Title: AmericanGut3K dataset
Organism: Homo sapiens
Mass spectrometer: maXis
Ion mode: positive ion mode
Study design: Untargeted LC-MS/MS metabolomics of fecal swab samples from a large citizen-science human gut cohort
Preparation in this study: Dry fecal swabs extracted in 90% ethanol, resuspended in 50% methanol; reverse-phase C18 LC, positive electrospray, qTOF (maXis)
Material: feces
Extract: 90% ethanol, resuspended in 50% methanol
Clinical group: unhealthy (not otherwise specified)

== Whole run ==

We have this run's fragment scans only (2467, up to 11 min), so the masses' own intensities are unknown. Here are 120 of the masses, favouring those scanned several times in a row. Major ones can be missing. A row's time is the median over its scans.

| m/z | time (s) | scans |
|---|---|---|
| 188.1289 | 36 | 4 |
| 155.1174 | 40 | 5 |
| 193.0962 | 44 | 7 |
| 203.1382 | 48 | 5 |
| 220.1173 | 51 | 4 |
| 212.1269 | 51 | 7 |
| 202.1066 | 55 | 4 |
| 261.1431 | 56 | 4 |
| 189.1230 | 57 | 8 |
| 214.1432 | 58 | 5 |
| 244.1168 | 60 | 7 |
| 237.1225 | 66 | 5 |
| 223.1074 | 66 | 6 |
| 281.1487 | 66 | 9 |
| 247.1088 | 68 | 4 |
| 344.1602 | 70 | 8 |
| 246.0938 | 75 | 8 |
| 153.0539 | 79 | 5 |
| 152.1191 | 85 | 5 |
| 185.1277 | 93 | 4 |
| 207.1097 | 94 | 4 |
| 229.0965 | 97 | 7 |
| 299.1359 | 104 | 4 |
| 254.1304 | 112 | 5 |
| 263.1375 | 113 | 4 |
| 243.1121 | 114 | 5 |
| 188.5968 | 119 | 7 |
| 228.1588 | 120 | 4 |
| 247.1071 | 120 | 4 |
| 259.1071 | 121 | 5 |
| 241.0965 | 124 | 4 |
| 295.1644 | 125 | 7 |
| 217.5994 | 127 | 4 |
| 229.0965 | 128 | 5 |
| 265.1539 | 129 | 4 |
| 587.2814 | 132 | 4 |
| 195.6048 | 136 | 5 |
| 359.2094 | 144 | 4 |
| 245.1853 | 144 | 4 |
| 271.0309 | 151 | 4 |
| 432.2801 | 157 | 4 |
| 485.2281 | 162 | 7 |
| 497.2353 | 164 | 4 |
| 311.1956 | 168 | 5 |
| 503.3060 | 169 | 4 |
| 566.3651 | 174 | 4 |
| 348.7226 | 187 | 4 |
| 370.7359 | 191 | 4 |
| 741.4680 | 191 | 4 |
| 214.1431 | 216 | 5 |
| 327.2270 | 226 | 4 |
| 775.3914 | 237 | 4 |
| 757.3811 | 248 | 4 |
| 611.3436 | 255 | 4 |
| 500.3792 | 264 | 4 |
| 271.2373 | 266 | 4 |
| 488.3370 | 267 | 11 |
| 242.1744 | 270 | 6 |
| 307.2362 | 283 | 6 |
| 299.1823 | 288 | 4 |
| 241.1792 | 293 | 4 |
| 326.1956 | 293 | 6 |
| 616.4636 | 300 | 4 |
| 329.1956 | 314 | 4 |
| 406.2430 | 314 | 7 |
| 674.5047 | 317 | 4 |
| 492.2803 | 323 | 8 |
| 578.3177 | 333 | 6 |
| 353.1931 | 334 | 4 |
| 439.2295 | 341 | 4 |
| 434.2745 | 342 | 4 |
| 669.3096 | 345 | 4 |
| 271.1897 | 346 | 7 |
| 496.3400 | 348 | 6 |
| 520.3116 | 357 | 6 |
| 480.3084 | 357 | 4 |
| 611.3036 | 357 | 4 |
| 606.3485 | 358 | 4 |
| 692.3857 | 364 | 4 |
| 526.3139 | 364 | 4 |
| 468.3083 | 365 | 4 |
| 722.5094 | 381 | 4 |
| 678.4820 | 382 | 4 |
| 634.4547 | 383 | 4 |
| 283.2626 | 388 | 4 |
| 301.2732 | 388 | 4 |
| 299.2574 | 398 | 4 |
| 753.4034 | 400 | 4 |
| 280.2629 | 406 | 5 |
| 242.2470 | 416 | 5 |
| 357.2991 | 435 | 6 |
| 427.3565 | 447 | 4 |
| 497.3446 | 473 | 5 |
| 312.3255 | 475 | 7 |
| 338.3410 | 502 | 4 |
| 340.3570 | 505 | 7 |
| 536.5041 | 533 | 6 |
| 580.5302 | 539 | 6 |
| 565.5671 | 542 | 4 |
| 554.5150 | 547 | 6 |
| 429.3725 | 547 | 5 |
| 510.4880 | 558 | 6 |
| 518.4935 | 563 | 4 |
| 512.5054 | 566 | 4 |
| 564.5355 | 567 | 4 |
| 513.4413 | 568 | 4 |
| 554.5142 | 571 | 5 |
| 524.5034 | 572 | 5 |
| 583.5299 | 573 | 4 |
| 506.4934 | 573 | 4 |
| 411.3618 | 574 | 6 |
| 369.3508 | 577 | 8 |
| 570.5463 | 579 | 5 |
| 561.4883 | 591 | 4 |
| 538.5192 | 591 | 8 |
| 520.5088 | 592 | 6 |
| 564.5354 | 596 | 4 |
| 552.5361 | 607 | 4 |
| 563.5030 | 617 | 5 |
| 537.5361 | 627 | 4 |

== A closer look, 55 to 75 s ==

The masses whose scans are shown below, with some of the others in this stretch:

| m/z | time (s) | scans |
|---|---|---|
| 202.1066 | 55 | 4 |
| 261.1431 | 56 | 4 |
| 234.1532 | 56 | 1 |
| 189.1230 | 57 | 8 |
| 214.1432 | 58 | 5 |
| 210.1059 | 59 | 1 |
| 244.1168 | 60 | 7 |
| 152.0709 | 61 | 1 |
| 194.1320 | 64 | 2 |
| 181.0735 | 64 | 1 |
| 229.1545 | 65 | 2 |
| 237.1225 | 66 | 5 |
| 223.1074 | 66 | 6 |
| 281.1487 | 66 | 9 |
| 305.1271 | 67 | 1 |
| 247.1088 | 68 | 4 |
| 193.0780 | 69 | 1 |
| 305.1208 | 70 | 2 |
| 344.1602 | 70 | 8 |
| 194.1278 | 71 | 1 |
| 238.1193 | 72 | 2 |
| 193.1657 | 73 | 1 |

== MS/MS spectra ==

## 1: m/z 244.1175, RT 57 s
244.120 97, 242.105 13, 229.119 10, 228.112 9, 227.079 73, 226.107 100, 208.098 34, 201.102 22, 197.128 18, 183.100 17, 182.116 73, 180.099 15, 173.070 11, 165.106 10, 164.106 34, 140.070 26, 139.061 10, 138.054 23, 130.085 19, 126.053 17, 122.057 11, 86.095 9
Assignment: Precursor loses H2O to 226.107. Fragments with one fitting formula: 140.070 C7H10NO2+, 86.095 C5H12N+. No confident formula. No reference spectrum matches.

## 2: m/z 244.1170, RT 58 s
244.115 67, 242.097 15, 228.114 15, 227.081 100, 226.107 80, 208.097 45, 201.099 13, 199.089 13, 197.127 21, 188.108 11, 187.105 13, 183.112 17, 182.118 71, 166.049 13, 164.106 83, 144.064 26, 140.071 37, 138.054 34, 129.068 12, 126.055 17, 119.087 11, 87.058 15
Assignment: Precursor loses H2O to 226.107. Fragments with one fitting formula: 144.064 C6H10NO3+, 140.071 C7H10NO2+, 126.055 C6H8NO2+. No confident formula. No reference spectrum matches.

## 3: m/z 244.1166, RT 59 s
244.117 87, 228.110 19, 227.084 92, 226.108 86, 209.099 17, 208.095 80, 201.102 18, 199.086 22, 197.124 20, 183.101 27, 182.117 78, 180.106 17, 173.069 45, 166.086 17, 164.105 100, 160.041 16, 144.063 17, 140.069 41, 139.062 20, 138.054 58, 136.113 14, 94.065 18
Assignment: Precursor loses 2 H2O to 208.095. Fragments with one fitting formula: 94.065 C6H8N+. No confident formula. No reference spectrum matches.

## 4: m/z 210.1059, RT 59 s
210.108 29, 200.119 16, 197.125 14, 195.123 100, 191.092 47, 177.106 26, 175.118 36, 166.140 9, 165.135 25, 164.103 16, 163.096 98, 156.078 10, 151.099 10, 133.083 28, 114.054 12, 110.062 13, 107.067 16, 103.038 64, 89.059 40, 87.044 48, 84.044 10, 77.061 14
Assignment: Fragments with one fitting formula: 103.038 C4H7O3+. No confident formula. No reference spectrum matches.

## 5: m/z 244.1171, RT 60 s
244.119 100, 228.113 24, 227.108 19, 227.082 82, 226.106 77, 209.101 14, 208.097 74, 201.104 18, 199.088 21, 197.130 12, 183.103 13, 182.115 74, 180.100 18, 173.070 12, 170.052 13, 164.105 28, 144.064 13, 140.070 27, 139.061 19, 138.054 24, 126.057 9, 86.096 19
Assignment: Precursor loses H2O to 226.106, 2 H2O to 208.097, CH2O2 + H2O to 180.100. Fragments with one fitting formula: 86.096 C5H12N+. Often a marker: 86.096 (leucine or isoleucine immonium); isomers are possible. No confident formula. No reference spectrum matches.

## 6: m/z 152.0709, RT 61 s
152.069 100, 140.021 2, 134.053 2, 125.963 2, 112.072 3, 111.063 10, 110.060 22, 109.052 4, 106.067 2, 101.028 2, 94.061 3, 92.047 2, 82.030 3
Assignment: C8H10NO2+; most likely C8H9NO2 as [M+H]+. No structure assigned.
Candidates for C8H9NO2 [M+H]+, with the chance of each: 0.17 3-Acetamidophenol, CC(=O)Nc1cccc(O)c1; 0.83 something else
Assigned peaks: 109.052 C6H7NO+•; 110.060 C6H8NO+ (loss of C2H2O); 152.069 C8H10NO2+ (precursor)

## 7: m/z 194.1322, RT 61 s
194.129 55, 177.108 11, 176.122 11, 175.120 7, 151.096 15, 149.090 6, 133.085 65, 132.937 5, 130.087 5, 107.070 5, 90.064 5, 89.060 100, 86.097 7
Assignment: Precursor loses H2O to 176.122. Fragments with one fitting formula: 86.097 C5H12N+. No confident formula. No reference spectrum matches.

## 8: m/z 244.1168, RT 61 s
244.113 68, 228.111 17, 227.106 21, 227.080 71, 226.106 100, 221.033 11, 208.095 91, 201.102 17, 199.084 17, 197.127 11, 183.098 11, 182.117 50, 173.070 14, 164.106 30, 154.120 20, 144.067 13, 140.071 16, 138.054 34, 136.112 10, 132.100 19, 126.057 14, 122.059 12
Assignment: Precursor loses H2O to 226.106, 2 H2O to 208.095. Fragments with one fitting formula: 140.071 C7H10NO2+, 136.112 C9H14N+. No confident formula. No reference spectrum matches.

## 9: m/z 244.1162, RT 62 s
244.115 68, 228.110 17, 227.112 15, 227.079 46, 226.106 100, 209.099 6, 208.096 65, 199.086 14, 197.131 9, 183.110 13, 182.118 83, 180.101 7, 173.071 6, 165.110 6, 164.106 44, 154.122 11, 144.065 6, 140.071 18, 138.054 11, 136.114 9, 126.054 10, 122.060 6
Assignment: Precursor loses H2O to 226.106, 2 H2O to 208.096. Fragments with one fitting formula: 144.065 C6H10NO3+, 122.060 C7H8NO+. No confident formula. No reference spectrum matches.

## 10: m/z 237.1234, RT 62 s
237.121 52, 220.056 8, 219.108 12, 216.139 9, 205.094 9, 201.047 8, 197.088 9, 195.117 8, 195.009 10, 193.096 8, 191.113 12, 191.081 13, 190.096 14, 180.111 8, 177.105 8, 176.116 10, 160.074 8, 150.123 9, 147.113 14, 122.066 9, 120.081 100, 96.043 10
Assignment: Precursor loses C2H6O to 191.081. Fragments with one fitting formula: 120.081 C8H10N+. Often a marker: 120.081 (phenylalanine immonium); isomers are possible. Candidate ion formulas, none certain: C12H17N2O3+, score 0.38. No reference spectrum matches.

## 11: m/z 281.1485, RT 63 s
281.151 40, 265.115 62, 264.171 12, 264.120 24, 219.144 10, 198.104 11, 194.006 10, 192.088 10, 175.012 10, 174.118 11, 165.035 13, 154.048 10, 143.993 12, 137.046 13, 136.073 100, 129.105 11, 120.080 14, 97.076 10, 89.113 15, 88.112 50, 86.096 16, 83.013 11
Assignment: C14H21N2O4+; most likely C14H20N2O4 as [M+H]+. No structure assigned. This scan alone may not settle the call.
Assigned peaks: 83.013 C4H3O2+ (loss of C10H18N2O2); 86.096 C5H12N+ (loss of C9H9NO4); 88.112 C5H14N+ (loss of C9H7NO4); 97.076 C5H9N2+ (loss of C9H12O4); 120.080 C8H10N+ (loss of C6H11NO4); 137.046 C7H7NO2+•; 192.088 C10H12N2O2+•; 281.151 C14H21N2O4+ (precursor)

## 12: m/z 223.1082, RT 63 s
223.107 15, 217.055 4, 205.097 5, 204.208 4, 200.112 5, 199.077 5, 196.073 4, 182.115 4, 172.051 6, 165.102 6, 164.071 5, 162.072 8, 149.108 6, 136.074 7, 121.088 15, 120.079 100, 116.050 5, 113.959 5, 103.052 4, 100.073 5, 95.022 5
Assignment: Tentative composition C11H15N2O3+. This scan alone may not settle the call.

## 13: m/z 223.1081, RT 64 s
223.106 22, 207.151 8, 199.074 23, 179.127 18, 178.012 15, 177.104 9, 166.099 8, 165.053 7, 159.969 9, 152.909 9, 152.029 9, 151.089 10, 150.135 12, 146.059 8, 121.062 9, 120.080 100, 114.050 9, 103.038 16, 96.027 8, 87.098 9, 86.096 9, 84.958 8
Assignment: C11H15N2O3+; most likely C11H14N2O3 as [M+H]+. No structure assigned. Likely class: Carboxylic acids and derivatives.
Candidates for C11H14N2O3 [M+H]+, with the chance of each: 0.10 Glycyl-phenylalanine, NCC(=O)NC(Cc1ccccc1)C(=O)O; 0.90 something else
Assigned peaks: 86.096 C5H12N+ (loss of C6H3NO3); 103.038 C4H7O3+ (loss of C7H8N2); 120.080 C8H10N+ (loss of C3H5NO3); 146.059 C9H8NO+ (loss of C2H7NO2); 165.053 C9H9O3+ (loss of C2H6N2); 223.106 C11H15N2O3+ (precursor)

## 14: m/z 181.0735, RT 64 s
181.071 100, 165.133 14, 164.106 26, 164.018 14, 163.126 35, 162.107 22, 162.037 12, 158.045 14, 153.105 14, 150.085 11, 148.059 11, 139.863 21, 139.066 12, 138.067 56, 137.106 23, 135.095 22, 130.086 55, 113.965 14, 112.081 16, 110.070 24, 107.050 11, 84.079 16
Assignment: Precursor loses HNCO to 138.067. Fragments with one fitting formula: 130.086 C6H12NO2+. No confident formula. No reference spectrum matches.

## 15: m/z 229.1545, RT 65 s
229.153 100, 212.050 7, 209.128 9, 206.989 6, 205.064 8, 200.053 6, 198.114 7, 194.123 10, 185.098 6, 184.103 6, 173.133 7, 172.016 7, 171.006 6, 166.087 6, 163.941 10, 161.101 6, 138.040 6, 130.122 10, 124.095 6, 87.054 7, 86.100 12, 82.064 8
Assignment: Ion formula C11H21N2O3+; adduct and structure open. This scan alone may not settle the call.

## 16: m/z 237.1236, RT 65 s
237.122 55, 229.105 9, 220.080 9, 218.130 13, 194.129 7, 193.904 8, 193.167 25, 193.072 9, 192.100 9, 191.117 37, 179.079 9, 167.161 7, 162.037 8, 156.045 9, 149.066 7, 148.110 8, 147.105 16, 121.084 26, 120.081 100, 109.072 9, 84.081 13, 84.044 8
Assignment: C12H17N2O3+; most likely C12H16N2O3 as [M+H]+. No structure assigned. Likely class: Carboxylic acids and derivatives.
Assigned peaks: 84.044 C4H6NO+ (loss of C8H11NO2); 84.081 C5H10N+ (loss of C7H7NO3); 120.081 C8H10N+ (loss of C4H7NO3); 191.117 C11H15N2O+ (loss of CH2O2); 237.122 C12H17N2O3+ (precursor)

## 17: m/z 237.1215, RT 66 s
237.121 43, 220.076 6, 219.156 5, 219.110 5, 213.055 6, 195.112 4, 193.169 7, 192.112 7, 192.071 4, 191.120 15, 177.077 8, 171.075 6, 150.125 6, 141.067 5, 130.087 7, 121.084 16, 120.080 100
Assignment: Fragments with one fitting formula: 171.075 C7H11N2O3+, 120.080 C8H10N+. Often a marker: 120.080 (phenylalanine immonium); isomers are possible. No confident formula. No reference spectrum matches.

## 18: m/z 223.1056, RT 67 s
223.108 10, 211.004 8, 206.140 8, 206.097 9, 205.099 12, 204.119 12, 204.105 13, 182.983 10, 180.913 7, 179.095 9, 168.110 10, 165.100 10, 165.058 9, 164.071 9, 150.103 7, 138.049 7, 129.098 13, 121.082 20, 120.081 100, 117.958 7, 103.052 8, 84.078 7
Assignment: No confident formula. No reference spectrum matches.

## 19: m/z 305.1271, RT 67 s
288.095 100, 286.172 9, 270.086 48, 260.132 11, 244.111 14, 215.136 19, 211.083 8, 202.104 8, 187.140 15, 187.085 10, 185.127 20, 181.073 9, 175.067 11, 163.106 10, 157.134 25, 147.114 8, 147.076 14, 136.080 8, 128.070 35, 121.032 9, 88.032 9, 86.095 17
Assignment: Fragments with one fitting formula: 157.134 C8H17N2O+, 147.076 C5H11N2O3+, 128.070 C6H10NO2+. No confident formula. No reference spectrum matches.

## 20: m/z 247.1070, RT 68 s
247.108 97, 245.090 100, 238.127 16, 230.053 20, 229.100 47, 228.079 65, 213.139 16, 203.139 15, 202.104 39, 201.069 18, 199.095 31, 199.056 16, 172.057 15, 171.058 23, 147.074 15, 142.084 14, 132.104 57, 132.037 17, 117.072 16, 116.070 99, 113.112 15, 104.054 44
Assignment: Tentative composition C13H15N2O3+. This scan alone may not settle the call.

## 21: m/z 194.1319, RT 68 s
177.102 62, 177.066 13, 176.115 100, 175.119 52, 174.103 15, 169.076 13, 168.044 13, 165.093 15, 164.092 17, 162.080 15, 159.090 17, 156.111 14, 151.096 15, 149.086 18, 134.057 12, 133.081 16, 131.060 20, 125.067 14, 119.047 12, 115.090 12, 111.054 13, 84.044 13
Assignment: No confident formula. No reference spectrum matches.

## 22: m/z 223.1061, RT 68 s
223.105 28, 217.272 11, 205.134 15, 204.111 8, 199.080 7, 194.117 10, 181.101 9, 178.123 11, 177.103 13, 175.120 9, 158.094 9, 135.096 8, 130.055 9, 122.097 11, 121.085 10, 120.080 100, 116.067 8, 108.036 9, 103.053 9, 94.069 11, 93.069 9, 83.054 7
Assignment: C11H15N2O3+; most likely C11H14N2O3 as [M+H]+. No structure assigned. This scan alone may not settle the call.
Assigned peaks: 93.069 C7H9+ (loss of C4H6N2O3); 103.053 C8H7+ (loss of C3H8N2O3); 120.080 C8H10N+ (loss of C3H5NO3); 223.105 C11H15N2O3+ (precursor)

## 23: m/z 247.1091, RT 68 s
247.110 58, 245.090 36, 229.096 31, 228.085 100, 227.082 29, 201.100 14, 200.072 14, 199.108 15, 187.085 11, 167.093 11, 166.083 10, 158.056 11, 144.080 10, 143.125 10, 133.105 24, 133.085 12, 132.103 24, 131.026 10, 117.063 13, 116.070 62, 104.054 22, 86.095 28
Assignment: Fragments with one fitting formula: 116.070 C5H10NO2+. No confident formula. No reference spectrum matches.

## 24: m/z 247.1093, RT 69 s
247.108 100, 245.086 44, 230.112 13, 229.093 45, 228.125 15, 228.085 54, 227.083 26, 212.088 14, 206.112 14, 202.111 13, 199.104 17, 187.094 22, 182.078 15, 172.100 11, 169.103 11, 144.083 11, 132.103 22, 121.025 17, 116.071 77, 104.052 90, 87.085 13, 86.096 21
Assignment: Tentative composition C10H19N2O3S+. This scan alone may not settle the call.

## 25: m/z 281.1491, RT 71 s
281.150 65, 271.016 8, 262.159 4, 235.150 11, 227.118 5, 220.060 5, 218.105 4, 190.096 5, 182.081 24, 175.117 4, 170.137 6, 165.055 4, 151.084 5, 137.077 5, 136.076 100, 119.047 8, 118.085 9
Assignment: C14H21N2O4+; most likely C14H20N2O4 as [M+H]+. No structure assigned. Likely class: Carboxylic acids and derivatives.
Candidates for C14H20N2O4 [M+H]+, with the chance of each: 0.05 CCCC(N)C(=O)NC(Cc1ccc(O)cc1)C(=O)O; 0.04 Tyrosyl-Valine, CC(C)C(NC(=O)C(N)Cc1ccc(O)cc1)C(=O)O; 0.04 Val-Tyr, CC(C)C(N)C(=O)NC(Cc1ccc(O)cc1)C(=O)O; 0.87 something else
Assigned peaks: 136.076 C8H10NO+ (loss of C6H11NO3); 165.055 C9H9O3+ (loss of C5H12N2O); 182.081 C9H12NO3+ (loss of C5H9NO); 227.118 C14H15N2O+ (loss of 3 H2O); 281.150 C14H21N2O4+ (precursor)

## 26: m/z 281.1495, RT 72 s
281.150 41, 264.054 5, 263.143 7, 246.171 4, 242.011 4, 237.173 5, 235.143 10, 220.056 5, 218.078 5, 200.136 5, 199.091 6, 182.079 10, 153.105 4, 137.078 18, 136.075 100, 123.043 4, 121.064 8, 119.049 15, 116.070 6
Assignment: C14H21N2O4+; most likely C14H20N2O4 as [M+H]+. No structure assigned. Likely class: Carboxylic acids and derivatives.
Candidates for C14H20N2O4 [M+H]+, with the chance of each: 0.08 Tyrosyl-Valine, CC(C)C(NC(=O)C(N)Cc1ccc(O)cc1)C(=O)O; 0.04 CCCC(NC(=O)C(N)Cc1ccc(O)cc1)C(=O)O (in silico); 0.88 something else
Assigned peaks: 116.070 C5H10NO2+ (loss of C9H11NO2); 119.049 C8H7O+ (loss of C6H14N2O3); 121.064 C8H9O+ (loss of C6H12N2O3); 123.043 C7H7O2+ (loss of C7H14N2O2); 136.075 C8H10NO+ (loss of C6H11NO3); 235.143 C13H19N2O2+ (loss of CH2O2); 281.150 C14H21N2O4+ (precursor)

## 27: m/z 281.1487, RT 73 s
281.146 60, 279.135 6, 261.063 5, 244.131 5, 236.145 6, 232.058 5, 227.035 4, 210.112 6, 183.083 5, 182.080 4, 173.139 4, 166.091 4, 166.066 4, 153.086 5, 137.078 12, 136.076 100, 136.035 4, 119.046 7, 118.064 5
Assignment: Fragments with one fitting formula: 136.076 C8H10NO+. Often a marker: 136.076 (tyrosine immonium); isomers are possible. Candidate ion formulas, none certain: C14H21N2O4+, score 0.14. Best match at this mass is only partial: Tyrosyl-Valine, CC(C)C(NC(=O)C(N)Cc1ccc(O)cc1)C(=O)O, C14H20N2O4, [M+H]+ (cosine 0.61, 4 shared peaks).

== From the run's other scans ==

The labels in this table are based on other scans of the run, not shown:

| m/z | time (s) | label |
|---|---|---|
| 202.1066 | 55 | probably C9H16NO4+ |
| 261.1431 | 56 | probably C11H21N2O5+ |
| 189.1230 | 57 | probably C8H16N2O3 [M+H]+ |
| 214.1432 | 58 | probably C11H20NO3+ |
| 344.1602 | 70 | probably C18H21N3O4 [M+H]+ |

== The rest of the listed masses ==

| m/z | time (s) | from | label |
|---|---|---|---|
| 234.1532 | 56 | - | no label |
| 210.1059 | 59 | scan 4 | no label |
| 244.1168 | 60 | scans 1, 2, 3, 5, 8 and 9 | no label |
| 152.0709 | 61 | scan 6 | probably C8H9NO2 [M+H]+ |
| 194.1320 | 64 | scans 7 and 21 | no label |
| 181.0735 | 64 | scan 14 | no label |
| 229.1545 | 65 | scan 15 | probably C11H21N2O3+ |
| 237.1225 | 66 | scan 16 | probably C12H16N2O3 [M+H]+ |
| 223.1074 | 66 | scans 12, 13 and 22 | probably C11H14N2O3 [M+H]+ |
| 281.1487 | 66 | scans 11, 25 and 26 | probably C14H20N2O4 [M+H]+ |
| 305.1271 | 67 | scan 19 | no label |
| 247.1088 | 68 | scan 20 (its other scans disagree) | tentatively C13H15N2O3+ |
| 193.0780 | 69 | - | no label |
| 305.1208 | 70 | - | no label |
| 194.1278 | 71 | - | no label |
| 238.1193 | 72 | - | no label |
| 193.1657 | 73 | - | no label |